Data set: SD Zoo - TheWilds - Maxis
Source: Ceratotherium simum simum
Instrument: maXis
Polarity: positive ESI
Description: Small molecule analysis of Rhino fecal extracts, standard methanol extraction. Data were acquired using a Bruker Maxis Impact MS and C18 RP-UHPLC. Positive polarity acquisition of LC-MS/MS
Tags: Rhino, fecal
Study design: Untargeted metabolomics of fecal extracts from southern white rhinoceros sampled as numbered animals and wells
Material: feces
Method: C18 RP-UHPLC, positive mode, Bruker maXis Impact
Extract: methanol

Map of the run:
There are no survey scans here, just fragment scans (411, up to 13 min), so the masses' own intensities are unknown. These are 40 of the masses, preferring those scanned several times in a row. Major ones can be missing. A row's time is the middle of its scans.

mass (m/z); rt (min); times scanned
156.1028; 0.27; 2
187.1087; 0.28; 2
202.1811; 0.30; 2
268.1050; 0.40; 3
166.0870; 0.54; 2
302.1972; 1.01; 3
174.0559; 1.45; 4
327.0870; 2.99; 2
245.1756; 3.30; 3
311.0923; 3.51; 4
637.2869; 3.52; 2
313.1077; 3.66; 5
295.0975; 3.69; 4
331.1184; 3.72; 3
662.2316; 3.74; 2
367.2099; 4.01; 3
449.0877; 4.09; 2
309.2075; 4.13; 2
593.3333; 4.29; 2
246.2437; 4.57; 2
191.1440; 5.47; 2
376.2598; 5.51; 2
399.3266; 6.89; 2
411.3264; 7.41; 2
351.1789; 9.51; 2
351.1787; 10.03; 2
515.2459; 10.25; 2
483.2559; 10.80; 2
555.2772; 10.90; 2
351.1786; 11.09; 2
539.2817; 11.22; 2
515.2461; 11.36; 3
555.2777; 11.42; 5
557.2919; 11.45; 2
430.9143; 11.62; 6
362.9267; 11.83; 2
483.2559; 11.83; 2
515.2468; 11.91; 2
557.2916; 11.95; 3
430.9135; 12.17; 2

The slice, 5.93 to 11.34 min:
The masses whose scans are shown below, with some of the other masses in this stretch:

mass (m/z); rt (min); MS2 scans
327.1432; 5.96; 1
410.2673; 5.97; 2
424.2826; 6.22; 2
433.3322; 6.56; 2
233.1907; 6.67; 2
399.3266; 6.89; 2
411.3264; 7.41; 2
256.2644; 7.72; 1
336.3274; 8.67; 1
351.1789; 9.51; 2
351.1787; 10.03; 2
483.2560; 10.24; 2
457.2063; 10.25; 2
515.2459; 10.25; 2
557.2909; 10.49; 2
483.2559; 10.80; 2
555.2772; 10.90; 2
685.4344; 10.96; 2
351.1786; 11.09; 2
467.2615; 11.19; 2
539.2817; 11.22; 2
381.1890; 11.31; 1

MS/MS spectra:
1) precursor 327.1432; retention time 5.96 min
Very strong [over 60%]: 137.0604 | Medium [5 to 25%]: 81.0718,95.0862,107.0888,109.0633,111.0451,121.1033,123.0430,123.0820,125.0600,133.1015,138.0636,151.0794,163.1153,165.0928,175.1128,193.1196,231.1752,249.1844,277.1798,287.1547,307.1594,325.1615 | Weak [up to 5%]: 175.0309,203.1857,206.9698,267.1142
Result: Ion formula probably C14H24NaO7+. This spectrum alone may not be enough to confirm it. Estimated probability 0.66.

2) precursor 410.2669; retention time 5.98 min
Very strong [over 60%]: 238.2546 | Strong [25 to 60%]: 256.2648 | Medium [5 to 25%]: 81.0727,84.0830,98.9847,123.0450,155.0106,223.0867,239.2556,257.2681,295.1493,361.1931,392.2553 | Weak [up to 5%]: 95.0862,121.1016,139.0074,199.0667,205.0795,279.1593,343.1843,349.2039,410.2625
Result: Assigned ions: 256.2648 C16H34NO+, 238.2546 C16H32N+, 84.0830 C5H10N+. Likely the lipid LPE O-14:1 (C19H40NO6P, [M+H]+). Estimated probability 0.90.

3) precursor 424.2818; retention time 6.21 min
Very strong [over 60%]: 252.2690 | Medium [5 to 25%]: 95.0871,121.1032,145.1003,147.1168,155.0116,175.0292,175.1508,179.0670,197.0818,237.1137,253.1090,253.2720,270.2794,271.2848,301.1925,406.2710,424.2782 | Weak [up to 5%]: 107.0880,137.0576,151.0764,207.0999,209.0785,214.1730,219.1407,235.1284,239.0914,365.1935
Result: Assigned product ions: 270.2794 C17H36NO+, 252.2690 C17H34N+. Tentatively the lipid LPE O-15:1 (C20H42NO6P, [M+H]+). Estimated probability 0.78.

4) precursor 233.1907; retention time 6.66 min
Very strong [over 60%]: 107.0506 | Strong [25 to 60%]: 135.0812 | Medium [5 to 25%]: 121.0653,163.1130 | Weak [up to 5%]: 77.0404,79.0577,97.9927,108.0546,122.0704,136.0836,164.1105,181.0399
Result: Ion formula C16H25O+; adduct and structure open. Estimated probability 1.00.

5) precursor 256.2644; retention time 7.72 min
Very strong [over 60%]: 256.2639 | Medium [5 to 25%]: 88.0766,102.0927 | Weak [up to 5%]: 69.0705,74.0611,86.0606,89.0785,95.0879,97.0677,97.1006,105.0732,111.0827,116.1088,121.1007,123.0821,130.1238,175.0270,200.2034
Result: Assigned product ions: 130.1238 C7H16NO+, 116.1088 C6H14NO+, 102.0927 C5H12NO+, 95.0879 C7H11+, 88.0766 C4H10NO+, 69.0705 C5H9+. Ion C16H34NO+, likely [M+H]+ of C16H33NO; structure open. Estimated probability 0.99. Likely class: Fatty Acyls.

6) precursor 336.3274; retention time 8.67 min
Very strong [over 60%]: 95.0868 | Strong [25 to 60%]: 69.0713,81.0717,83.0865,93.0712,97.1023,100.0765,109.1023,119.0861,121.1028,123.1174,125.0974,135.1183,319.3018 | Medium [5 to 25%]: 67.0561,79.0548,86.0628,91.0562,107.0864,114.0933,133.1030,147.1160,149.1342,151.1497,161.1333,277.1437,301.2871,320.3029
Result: Ion formula probably C22H42NO+. Estimated probability 0.80.

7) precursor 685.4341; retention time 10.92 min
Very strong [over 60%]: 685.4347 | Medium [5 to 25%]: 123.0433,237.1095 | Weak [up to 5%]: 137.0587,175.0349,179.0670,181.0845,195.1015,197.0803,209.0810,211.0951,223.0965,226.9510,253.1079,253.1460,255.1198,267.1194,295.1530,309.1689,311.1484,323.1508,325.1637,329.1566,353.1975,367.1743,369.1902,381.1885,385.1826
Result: Formula candidates: C38H62NaO9+, score 0.09.

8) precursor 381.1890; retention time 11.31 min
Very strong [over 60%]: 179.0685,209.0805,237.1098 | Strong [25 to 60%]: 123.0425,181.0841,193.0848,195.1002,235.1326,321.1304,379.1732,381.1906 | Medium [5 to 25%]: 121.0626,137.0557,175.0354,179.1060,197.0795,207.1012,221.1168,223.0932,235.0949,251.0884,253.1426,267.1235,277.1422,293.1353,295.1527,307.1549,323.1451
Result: Assigned product ions: 321.1304 C15H22NaO6+, 195.1002 C9H16NaO3+, 193.0848 C9H14NaO3+. Ion C18H30NaO7+, likely [M+Na]+ of C18H30O7; structure open. Estimated probability 0.91.

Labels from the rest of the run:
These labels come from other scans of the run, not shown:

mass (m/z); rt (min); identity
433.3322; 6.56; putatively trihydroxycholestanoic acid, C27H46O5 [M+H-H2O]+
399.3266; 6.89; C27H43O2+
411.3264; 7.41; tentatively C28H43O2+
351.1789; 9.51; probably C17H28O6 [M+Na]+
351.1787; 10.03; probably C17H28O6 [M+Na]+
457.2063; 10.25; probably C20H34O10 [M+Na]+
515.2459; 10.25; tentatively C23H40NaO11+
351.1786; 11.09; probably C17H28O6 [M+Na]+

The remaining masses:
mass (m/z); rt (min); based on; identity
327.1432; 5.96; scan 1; tentatively C14H24NaO7+
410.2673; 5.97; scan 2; likely LPE O-14:1, C19H40NO6P [M+H]+
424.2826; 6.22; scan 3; tentatively LPE O-15:1, C20H42NO6P [M+H]+
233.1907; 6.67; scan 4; C16H25O+
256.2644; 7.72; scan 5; probably C16H33NO [M+H]+
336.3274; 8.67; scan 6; tentatively C22H42NO+
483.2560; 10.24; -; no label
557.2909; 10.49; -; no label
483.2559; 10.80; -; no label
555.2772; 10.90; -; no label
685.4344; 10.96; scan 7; no label
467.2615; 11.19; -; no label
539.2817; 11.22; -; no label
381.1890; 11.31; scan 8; probably C18H30O7 [M+Na]+